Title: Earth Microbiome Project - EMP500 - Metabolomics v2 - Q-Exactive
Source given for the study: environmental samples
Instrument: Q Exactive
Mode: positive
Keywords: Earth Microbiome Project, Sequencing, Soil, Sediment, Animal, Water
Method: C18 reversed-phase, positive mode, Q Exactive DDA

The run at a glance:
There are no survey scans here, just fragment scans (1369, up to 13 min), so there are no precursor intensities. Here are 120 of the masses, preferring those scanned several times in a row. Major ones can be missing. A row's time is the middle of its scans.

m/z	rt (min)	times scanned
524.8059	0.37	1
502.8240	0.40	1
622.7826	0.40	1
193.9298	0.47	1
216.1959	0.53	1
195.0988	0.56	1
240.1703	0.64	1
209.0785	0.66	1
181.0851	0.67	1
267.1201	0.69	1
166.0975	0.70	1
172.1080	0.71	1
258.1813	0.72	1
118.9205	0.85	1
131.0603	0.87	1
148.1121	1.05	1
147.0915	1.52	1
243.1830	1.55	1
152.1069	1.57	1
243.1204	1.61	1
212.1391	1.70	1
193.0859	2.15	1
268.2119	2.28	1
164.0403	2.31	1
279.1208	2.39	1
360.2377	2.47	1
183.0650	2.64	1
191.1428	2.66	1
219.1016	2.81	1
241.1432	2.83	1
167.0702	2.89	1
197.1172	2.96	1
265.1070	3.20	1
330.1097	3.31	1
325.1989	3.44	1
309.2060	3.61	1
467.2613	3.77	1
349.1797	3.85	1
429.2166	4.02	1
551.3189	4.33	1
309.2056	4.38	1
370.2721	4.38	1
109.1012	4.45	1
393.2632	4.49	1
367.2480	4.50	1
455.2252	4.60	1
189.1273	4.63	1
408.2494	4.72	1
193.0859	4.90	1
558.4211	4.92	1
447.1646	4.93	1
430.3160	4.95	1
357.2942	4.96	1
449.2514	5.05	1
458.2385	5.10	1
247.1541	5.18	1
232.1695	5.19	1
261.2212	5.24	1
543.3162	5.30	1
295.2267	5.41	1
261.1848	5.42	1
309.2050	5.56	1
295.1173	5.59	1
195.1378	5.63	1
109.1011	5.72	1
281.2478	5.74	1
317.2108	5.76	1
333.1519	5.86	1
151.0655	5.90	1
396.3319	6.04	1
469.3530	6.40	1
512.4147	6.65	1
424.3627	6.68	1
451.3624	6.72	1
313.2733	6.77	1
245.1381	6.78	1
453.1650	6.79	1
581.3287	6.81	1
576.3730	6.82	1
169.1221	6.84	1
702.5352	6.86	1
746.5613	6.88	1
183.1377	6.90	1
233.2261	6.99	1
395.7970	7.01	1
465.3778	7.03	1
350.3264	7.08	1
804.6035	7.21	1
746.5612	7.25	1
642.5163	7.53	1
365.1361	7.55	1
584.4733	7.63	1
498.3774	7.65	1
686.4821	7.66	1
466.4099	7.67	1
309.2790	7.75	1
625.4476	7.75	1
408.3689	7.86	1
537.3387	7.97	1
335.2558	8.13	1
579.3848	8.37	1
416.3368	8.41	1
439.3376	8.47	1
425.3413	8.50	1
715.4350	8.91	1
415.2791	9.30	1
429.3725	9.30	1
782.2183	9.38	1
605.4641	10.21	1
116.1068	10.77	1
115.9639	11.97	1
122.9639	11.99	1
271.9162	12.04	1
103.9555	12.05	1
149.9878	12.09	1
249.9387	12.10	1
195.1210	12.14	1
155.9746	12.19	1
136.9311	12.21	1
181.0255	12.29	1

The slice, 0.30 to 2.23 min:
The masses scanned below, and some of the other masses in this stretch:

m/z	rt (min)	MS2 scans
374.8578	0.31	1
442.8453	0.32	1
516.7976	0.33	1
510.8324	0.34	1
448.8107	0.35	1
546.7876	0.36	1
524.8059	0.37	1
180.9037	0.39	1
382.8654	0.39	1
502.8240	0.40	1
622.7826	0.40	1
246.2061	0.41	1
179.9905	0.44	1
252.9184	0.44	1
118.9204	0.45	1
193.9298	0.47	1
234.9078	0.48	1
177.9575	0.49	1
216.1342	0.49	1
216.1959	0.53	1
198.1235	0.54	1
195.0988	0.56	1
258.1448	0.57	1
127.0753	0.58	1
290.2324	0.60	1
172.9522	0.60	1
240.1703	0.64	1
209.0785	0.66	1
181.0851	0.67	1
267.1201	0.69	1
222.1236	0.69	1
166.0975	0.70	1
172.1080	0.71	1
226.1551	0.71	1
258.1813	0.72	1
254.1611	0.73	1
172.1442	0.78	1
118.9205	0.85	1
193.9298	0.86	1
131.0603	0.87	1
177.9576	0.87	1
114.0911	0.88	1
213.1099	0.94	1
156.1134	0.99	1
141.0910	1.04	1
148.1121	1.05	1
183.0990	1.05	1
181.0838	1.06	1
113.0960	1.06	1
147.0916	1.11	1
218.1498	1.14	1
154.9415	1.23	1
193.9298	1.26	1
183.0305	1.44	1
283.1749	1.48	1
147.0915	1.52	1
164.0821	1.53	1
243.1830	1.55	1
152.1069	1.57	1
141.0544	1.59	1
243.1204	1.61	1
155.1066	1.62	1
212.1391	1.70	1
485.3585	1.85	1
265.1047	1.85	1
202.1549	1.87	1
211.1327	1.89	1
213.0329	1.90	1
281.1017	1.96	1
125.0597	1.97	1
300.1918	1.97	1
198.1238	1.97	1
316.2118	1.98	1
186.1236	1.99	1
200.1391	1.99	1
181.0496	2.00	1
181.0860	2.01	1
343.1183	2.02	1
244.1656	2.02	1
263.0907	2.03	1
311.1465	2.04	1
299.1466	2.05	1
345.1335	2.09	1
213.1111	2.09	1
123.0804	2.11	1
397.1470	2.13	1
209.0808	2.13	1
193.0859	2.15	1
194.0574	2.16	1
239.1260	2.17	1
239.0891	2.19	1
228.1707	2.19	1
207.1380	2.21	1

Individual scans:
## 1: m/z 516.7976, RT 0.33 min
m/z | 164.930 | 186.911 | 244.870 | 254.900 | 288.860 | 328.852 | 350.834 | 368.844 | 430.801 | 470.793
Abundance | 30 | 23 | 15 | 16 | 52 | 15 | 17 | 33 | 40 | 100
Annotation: Likely inorganic or metal-containing ion.

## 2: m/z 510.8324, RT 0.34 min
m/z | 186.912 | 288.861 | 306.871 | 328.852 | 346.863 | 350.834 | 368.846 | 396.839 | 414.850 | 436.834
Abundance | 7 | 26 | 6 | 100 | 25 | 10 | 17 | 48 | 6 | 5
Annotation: Likely inorganic or metal-containing ion.

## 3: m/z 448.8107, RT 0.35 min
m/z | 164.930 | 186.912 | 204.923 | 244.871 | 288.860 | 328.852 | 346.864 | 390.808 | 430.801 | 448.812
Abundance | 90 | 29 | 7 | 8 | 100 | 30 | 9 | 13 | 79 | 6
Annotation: Likely inorganic or metal-containing ion.

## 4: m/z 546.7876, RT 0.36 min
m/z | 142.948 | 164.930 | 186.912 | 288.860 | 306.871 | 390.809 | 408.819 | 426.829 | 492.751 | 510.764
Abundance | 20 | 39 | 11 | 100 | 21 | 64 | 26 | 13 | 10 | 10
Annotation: Likely inorganic or metal-containing ion.

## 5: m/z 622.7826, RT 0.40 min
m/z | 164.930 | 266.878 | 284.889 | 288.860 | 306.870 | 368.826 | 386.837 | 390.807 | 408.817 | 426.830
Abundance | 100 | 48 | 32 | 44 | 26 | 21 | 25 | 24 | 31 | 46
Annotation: Likely inorganic or metal-containing ion.

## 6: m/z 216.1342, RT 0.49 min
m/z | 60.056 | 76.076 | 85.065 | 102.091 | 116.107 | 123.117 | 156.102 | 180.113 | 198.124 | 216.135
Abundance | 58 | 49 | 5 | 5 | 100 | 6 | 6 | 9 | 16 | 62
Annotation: Composition C9H18N3O3+; not identified further.
Peaks:
- m/z 216.135 precursor
- m/z 198.124 C9H16N3O2+ (H2O lost)
- m/z 180.113 C9H14N3O+ (2 H2O lost)
- m/z 156.102 C8H14NO2+ (CH4N2O lost)
- m/z 116.107 C6H14NO+
- m/z 102.091 C5H12NO+
- m/z 85.065 C5H9O+
- m/z 76.076 C3H10NO+

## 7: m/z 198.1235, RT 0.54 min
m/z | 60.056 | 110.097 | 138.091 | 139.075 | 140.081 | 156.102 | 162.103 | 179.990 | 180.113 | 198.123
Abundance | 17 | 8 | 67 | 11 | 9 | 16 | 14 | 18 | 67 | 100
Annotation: Composition C9H16N3O2+; not identified further.
Peaks:
- m/z 198.123 precursor
- m/z 180.113 C9H14N3O+ (H2O lost)
- m/z 162.103 C9H12N3+ (2 H2O lost)
- m/z 156.102 C8H14NO2+ (CH2N2 lost)
- m/z 140.081 C6H10N3O+ (C3H6O lost)
- m/z 139.075 C8H11O2+ (CH5N3 lost)
- m/z 138.091 C8H12NO+ (CH4N2O lost)
- m/z 110.097 C7H12N+ (C2H4N2O2 lost)

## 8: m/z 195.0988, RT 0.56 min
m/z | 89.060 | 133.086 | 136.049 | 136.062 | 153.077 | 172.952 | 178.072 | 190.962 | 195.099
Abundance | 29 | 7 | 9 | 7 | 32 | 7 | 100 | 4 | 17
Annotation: C7H11N6O+; most likely C7H10N6O as [M+H]+. No structure assigned.
Peaks:
- m/z 195.099 precursor
- m/z 178.072 C7H8N5O+ (NH3 lost)
- m/z 153.077 C6H9N4O+ (CH2N2 lost)
- m/z 136.062 C5H6N5+ (C2H5NO lost)

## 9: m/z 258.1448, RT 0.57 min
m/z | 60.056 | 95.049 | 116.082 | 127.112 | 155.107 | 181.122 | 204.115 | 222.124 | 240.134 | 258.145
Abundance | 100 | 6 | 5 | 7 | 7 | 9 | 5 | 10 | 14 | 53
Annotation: Composition C11H20N3O4+; not identified further. Another ion of the same compound would help confirm this.
Peaks:
- m/z 258.145 precursor
- m/z 240.134 C11H18N3O3+ (H2O lost)
- m/z 222.124 C11H16N3O2+ (2 H2O lost)
- m/z 155.107 C9H15O2+
- m/z 127.112 C8H15O+
- m/z 116.082 C4H10N3O+
- m/z 95.049 C6H7O+

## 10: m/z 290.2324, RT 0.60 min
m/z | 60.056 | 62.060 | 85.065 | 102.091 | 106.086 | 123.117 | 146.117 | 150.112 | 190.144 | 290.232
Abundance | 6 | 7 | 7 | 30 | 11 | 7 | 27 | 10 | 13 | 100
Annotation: Composition C15H32NO4+; not identified further.
Peaks:
- m/z 290.232 precursor
- m/z 190.144 C9H20NO3+
- m/z 150.112 C6H16NO3+
- m/z 146.117 C7H16NO2+
- m/z 123.117 C9H15+
- m/z 106.086 C4H12NO2+
- m/z 102.091 C5H12NO+
- m/z 85.065 C5H9O+
- m/z 62.060 C2H8NO+

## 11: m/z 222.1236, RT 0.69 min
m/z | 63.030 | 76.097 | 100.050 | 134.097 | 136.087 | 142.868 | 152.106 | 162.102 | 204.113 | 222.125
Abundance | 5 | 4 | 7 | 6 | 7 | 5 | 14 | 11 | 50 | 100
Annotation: C11H16N3O2+; most likely C11H15N3O2 as [M+H]+. No structure assigned.
Peaks:
- m/z 222.125 precursor
- m/z 204.113 C11H14N3O+ (H2O lost)
- m/z 162.102 C9H12N3+ (C2H4O2 lost)
- m/z 152.106 C9H14NO+ (C2H2N2O lost)
- m/z 136.087 C7H10N3+ (C4H6O2 lost)
- m/z 134.097 C9H12N+ (C2H4N2O2 lost)
- m/z 100.050 C3H6N3O+

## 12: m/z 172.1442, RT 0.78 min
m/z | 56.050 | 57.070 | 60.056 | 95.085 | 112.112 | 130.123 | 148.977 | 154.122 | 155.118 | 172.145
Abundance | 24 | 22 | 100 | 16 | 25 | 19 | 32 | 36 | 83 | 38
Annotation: C8H18N3O+; most likely C8H17N3O as [M+H]+. No structure assigned.
Peaks:
- m/z 172.145 precursor
- m/z 155.118 C8H15N2O+ (NH3 lost)
- m/z 130.123 C7H16NO+ (CH2N2 lost)
- m/z 112.112 C7H14N+ (CH4N2O lost)
- m/z 95.085 C7H11+ (CH7N3O lost)
- m/z 57.070 C4H9+
- m/z 56.050 C3H6N+

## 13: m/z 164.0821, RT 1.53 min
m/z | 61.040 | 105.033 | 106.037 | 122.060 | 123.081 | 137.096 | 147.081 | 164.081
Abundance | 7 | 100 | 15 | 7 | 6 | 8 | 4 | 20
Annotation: C8H10N3O+; most likely C8H9N3O as [M+H]+. No structure assigned. Likely class: Benzene and substituted derivatives.
Peaks:
- m/z 164.081 precursor
- m/z 122.060 C7H8NO+ (CH2N2 lost)
- m/z 105.033 C7H5O+ (CH5N3 lost)
Chance of each structure for C8H9N3O [M+H]+:
- 48% N-(diaminomethylidene)benzamide, NC(N)=NC(=O)c1ccccc1
- 52% other

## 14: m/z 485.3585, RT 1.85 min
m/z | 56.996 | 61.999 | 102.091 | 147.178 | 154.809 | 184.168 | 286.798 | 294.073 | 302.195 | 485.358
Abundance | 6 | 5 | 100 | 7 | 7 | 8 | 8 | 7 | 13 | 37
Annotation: Tentative composition C26H49N2O6+. A better scan would help confirm this.
Peaks:
- m/z 485.358 precursor
- m/z 102.091 C5H12NO+
Chance of each structure for C26H48N2O6 [M+H]+:
- 14% CC1(C)CC(OC(=O)CCC(=O)OC2CC(C)(C)N(CCO)C(C)(C)C2)CC(C)(C)N1CCO
- 6% CCON1C(C)(C)CC(OC(=O)CCC(=O)OC2CC(C)(C)N(OCC)C(C)(C)C2)CC1(C)C
- 3% CC(O)N1C(C)(C)CC(OC(=O)CCC(=O)OC2CC(C)(C)N(C(C)O)C(C)(C)C2)CC1(C)C
- 3% CC1(C)CC(C(CC(=O)O)(C(=O)O)C2CC(C)(C)N(CCO)C(C)(C)C2)CC(C)(C)N1CCO
- 74% other

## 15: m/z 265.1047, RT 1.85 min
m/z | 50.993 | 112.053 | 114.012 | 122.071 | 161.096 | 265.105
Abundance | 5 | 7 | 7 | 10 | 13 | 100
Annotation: Tentative composition C12H18NaO5+. Another ion of the same compound would help confirm this.
Peaks:
- m/z 265.105 precursor
- m/z 161.096 C11H13O+

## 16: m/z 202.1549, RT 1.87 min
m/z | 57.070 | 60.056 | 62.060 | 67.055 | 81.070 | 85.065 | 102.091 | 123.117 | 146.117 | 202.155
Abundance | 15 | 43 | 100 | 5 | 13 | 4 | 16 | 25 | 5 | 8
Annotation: C9H20N3O2+; most likely C9H19N3O2 as [M+H]+. No structure assigned.
Peaks:
- m/z 202.155 precursor
- m/z 146.117 C7H16NO2+ (C2H4N2 lost)
- m/z 102.091 C5H12NO+
- m/z 85.065 C5H9O+
- m/z 81.070 C6H9+
- m/z 67.055 C5H7+
- m/z 62.060 C2H8NO+
- m/z 57.070 C4H9+

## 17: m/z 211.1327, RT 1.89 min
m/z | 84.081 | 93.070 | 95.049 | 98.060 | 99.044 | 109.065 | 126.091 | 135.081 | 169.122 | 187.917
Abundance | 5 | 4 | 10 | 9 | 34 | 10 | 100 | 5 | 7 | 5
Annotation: C12H19O3+; most likely C12H18O3 as [M+H]+. No structure assigned.

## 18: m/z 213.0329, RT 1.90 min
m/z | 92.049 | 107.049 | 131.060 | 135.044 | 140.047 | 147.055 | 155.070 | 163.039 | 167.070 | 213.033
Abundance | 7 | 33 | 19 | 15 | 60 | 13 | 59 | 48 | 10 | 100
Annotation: Tentative composition C8H9N2O3S+. This spectrum alone may not be enough to confirm it.
Peaks:
- m/z 213.033 precursor
- m/z 147.055 C8H7N2O+ (H2O2S lost)
- m/z 140.047 C7H8O3+•
- m/z 135.044 C8H7O2+ (H2N2OS lost)
- m/z 131.060 C8H7N2+ (H2O3S lost)
- m/z 107.049 C7H7O+
- m/z 92.049 C6H6N+
Chance of each structure for C8H8N2O3S [M+H]+:
- 20% 1-methylbenzimidazole-2-sulfonic acid, Cn1c(S(=O)(=O)O)nc2ccccc21
- 9% 6-methyl-1H-benzimidazole-2-sulfonic acid, Cc1ccc2nc(S(=O)(=O)O)[nH]c2c1
- 71% other

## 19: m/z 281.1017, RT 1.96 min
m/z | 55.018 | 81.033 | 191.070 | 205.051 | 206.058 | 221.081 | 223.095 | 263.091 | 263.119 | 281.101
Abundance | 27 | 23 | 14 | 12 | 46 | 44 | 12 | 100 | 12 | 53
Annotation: Composition C14H17O6+; not identified further. A better scan would help confirm this.
Peaks:
- m/z 281.101 precursor
- m/z 263.091 C14H15O5+ (H2O lost)
- m/z 221.081 C12H13O4+ (C2H4O2 lost)
- m/z 206.058 C11H10O4+•
- m/z 191.070 C11H11O3+ (C3H6O3 lost)
- m/z 81.033 C5H5O+
- m/z 55.018 C3H3O+

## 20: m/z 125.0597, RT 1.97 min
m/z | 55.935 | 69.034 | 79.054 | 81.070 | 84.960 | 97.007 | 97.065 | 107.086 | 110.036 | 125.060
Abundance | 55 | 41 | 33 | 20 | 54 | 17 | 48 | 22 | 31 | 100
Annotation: Composition C7H9O2+; not identified further. Likely class: Phenols.
Peaks:
- m/z 125.060 precursor
- m/z 110.036 C6H6O2+•
- m/z 97.065 C6H9O+ (CO lost)
- m/z 81.070 C6H9+ (CO2 lost)
- m/z 79.054 C6H7+ (CH2O2 lost)
- m/z 69.034 C4H5O+ (C3H4O lost)
Chance of each structure for C7H8O2 [M+H]+:
- 17% Guaiacol, COc1ccccc1O
- 5% 4-Methylcatechol, Cc1ccc(O)c(O)c1
- 4% Methylhydroquinone, Cc1cc(O)ccc1O
- 4% 4-Methoxyphenol, COc1ccc(O)cc1
- 3% 3-methylcatechol, Cc1cccc(O)c1O
- 67% other

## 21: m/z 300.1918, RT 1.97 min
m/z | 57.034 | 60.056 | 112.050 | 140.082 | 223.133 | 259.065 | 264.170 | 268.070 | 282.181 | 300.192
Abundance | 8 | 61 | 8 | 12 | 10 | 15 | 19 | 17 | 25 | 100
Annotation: Composition C14H26N3O4+; not identified further. A better scan would help confirm this.
Peaks:
- m/z 300.192 precursor
- m/z 282.181 C14H24N3O3+ (H2O lost)
- m/z 264.170 C14H22N3O2+ (2 H2O lost)
- m/z 223.133 C13H19O3+ (CH7N3O lost)
- m/z 140.082 C6H10N3O+
- m/z 112.050 C4H6N3O+
- m/z 57.034 C3H5O+

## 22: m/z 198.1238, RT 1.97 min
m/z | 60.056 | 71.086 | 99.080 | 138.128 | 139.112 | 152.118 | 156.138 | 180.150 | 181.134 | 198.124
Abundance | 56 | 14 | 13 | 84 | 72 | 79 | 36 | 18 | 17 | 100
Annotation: C9H16N3O2+; most likely C9H15N3O2 as [M+H]+. No structure assigned.

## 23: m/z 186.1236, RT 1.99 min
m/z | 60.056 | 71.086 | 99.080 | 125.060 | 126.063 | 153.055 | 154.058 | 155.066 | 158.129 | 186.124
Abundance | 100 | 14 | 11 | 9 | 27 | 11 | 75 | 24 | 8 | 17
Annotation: C8H16N3O2+; most likely C8H15N3O2 as [M+H]+. No structure assigned.

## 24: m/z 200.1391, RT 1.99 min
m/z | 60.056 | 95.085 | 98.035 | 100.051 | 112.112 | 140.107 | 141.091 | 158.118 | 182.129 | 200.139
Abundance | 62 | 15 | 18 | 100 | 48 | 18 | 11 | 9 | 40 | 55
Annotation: Composition C9H18N3O2+; not identified further.
Peaks:
- m/z 200.139 precursor
- m/z 182.129 C9H16N3O+ (H2O lost)
- m/z 158.118 C8H16NO2+ (CH2N2 lost)
- m/z 141.091 C8H13O2+ (CH5N3 lost)
- m/z 140.107 C8H14NO+ (CH4N2O lost)
- m/z 112.112 C7H14N+ (C2H4N2O2 lost)
- m/z 100.051 C3H6N3O+
- m/z 98.035 C3H4N3O+
- m/z 95.085 C7H11+

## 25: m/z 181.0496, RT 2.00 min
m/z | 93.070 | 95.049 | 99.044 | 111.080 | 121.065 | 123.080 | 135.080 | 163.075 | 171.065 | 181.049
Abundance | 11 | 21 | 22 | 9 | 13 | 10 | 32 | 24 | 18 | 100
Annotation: Composition C9H9O4+; not identified further.

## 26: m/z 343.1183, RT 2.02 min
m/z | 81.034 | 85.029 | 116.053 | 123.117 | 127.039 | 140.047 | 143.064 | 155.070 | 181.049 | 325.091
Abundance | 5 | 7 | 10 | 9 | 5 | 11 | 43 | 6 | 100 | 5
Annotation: Small ions: 155.070 C8H11O3+, 123.117 C9H15+, 85.029 C4H5O2+.

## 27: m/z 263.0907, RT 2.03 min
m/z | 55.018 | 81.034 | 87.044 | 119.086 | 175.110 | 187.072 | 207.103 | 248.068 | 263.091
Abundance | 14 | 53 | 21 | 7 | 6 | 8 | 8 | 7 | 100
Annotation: Tentative composition C14H15O5+. A better scan would help confirm this.
Peaks:
- m/z 263.091 precursor
- m/z 248.068 C13H12O5+•
- m/z 119.086 C9H11+
- m/z 87.044 C4H7O2+
- m/z 81.034 C5H5O+
- m/z 55.018 C3H3O+

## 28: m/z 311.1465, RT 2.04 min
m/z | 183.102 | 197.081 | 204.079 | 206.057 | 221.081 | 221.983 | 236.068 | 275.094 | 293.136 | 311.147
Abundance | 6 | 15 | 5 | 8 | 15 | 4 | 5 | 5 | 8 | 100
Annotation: Tentative composition C14H24NaO6+. A better scan would help confirm this.

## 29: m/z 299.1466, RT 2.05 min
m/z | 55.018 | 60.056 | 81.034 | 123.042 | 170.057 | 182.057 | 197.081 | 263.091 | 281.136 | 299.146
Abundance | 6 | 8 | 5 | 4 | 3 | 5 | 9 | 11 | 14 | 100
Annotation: Tentative composition C13H24NaO6+.

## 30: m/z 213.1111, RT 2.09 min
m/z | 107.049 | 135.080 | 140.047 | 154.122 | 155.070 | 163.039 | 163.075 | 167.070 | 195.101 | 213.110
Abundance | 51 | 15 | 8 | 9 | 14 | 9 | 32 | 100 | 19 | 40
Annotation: [M+H]+ of C11H16O4; best candidate, uncertain: 4-(3-hydroxypropyl)-2,6-dimethoxyphenol, COc1cc(CCCO)cc(OC)c1O. Likely class: Phenols.
Peaks:
- m/z 213.110 precursor
- m/z 195.101 C11H15O3+ (H2O lost)
- m/z 167.070 C9H11O3+ (C2H6O lost)
- m/z 163.075 C10H11O2+
- m/z 155.070 C8H11O3+ (C3H6O lost)
- m/z 135.080 C9H11O+ (C2H6O3 lost)
- m/z 107.049 C7H7O+
Chance of each structure for C11H16O4 [M+H]+:
- 66% 4-(3-hydroxypropyl)-2,6-dimethoxyphenol, COc1cc(CCCO)cc(OC)c1O
- 34% other

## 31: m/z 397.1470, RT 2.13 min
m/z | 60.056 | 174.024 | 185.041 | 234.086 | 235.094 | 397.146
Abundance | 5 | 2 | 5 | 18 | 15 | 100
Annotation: [M+Na]+ of C17H26O9; a weak lead is Dihydrosyringin, COc1cc(CCCO)cc(OC)c1OC1OC(CO)C(O)C(O)C1O or something close to it.
Peaks:
- m/z 397.146 precursor
- m/z 235.094 C11H16NaO4+
- m/z 234.086 C11H15NaO4+•
- m/z 185.041 C6H10NaO5+
Chance of each structure for C17H26O9 [M+Na]+:
- 25% Dihydrosyringin, COc1cc(CCCO)cc(OC)c1OC1OC(CO)C(O)C(O)C1O
- 9% COc1cc(CCCO)cc(CO)c1OC1OC(CO)C(O)C(O)C1O
- 66% other

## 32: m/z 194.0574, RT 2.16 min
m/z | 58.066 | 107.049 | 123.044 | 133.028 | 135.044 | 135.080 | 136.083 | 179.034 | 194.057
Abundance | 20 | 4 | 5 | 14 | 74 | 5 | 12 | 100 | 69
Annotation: Ranked ion formulas (unconfirmed): C6H13NO4P+, score 0.34. Small ions: 58.066 C3H8N+.

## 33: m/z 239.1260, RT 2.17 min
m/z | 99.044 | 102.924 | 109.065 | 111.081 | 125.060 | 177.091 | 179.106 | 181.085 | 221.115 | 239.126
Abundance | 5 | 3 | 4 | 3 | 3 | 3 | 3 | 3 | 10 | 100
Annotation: Tentative composition C11H20NaO4+. A better scan would help confirm this.
Peaks:
- m/z 239.126 precursor
- m/z 221.115 C11H18NaO3+ (H2O lost)
- m/z 179.106 C11H15O2+
- m/z 125.060 C7H9O2+
- m/z 111.081 C7H11O+
- m/z 109.065 C7H9O+
- m/z 99.044 C5H7O2+

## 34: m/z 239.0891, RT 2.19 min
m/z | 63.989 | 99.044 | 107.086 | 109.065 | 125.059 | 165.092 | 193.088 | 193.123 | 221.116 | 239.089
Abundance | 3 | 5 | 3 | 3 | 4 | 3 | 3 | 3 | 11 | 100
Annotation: Tentative composition C10H16NaO5+. Another ion of the same compound would help confirm this.
Peaks:
- m/z 239.089 precursor
- m/z 165.092 C10H13O2+
- m/z 125.059 C7H9O2+
- m/z 109.065 C7H9O+
- m/z 107.086 C8H11+
- m/z 99.044 C5H7O2+

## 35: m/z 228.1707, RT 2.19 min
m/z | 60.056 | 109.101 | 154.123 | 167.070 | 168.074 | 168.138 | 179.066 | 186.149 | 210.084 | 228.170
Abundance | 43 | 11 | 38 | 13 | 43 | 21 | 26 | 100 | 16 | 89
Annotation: Tentative composition C11H22N3O2+.
Peaks:
- m/z 228.170 precursor
- m/z 186.149 C10H20NO2+ (CH2N2 lost)
- m/z 168.138 C10H18NO+ (CH4N2O lost)
- m/z 154.123 C9H16NO+ (C2H6N2O lost)
- m/z 109.101 C8H13+

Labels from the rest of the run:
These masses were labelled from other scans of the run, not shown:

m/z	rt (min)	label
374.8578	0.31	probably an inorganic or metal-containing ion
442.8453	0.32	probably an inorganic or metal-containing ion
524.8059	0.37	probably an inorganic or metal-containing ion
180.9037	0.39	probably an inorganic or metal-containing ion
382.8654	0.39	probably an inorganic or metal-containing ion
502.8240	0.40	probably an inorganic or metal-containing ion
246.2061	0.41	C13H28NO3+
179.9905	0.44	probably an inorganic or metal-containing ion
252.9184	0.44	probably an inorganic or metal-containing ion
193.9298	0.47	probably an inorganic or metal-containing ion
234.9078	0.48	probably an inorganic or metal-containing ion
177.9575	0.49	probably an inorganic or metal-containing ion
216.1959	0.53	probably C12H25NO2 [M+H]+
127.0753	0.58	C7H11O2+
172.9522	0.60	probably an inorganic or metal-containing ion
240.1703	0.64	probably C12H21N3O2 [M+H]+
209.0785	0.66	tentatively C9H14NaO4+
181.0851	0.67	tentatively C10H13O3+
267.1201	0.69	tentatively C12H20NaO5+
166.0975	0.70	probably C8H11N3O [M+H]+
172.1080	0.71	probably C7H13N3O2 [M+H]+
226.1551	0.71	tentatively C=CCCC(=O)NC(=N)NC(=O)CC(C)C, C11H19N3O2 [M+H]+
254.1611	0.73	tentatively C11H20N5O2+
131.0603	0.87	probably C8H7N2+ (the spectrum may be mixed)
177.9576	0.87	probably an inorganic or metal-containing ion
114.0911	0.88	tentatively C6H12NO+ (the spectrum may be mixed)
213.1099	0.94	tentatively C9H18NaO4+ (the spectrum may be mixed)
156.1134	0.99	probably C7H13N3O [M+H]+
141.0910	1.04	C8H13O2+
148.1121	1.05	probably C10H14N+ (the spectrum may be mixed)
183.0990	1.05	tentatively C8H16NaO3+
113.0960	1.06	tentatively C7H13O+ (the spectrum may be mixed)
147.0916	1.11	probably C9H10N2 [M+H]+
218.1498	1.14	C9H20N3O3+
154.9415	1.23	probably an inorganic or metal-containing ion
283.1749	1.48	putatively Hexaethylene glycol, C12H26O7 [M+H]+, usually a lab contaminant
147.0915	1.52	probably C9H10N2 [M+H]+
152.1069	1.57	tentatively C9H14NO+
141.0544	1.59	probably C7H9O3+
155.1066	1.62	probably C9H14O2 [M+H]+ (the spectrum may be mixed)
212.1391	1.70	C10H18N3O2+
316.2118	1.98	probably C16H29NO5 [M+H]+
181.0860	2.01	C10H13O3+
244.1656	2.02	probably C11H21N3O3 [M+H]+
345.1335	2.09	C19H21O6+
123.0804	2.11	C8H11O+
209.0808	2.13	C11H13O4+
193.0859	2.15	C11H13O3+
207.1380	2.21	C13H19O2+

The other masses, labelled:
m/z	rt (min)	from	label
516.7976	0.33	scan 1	probably an inorganic or metal-containing ion
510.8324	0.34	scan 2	probably an inorganic or metal-containing ion
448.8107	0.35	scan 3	probably an inorganic or metal-containing ion
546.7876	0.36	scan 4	probably an inorganic or metal-containing ion
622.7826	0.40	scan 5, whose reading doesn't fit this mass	unassigned
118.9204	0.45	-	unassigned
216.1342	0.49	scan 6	C9H18N3O3+
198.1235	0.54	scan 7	C9H16N3O2+
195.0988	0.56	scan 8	probably C7H10N6O [M+H]+
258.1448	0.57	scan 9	probably C11H20N3O4+
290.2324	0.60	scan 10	C15H32NO4+
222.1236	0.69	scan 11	probably C11H15N3O2 [M+H]+
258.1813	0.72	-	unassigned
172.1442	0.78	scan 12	probably C8H17N3O [M+H]+
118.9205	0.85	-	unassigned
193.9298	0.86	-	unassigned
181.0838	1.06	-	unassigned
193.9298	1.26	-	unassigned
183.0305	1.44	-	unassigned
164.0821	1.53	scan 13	probably C8H9N3O [M+H]+
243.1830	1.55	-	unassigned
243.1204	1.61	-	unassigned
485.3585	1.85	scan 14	tentatively C26H49N2O6+
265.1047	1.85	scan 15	tentatively C12H18NaO5+
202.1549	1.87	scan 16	probably C9H19N3O2 [M+H]+
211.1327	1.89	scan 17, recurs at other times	probably C12H18O3 [M+H]+ (perhaps background, or a peak's tail)
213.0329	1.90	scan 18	tentatively C8H9N2O3S+
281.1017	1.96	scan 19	probably C14H17O6+
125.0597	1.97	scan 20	C7H9O2+
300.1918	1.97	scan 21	probably C14H26N3O4+
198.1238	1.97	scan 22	probably C9H15N3O2 [M+H]+
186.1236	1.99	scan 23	probably C8H15N3O2 [M+H]+
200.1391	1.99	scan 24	C9H18N3O2+
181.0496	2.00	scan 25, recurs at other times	probably C9H9O4+ (perhaps background, or a peak's tail)
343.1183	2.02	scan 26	unassigned
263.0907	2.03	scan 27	tentatively C14H15O5+
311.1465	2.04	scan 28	tentatively C14H24NaO6+
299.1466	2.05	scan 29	tentatively C13H24NaO6+
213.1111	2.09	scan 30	tentatively 4-(3-hydroxypropyl)-2,6-dimethoxyphenol, C11H16O4 [M+H]+
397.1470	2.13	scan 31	tentatively Dihydrosyringin or an isomer, C17H26O9 [M+Na]+
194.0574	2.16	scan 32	unassigned
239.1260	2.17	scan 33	tentatively C11H20NaO4+
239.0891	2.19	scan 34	tentatively C10H16NaO5+
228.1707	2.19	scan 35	tentatively C11H22N3O2+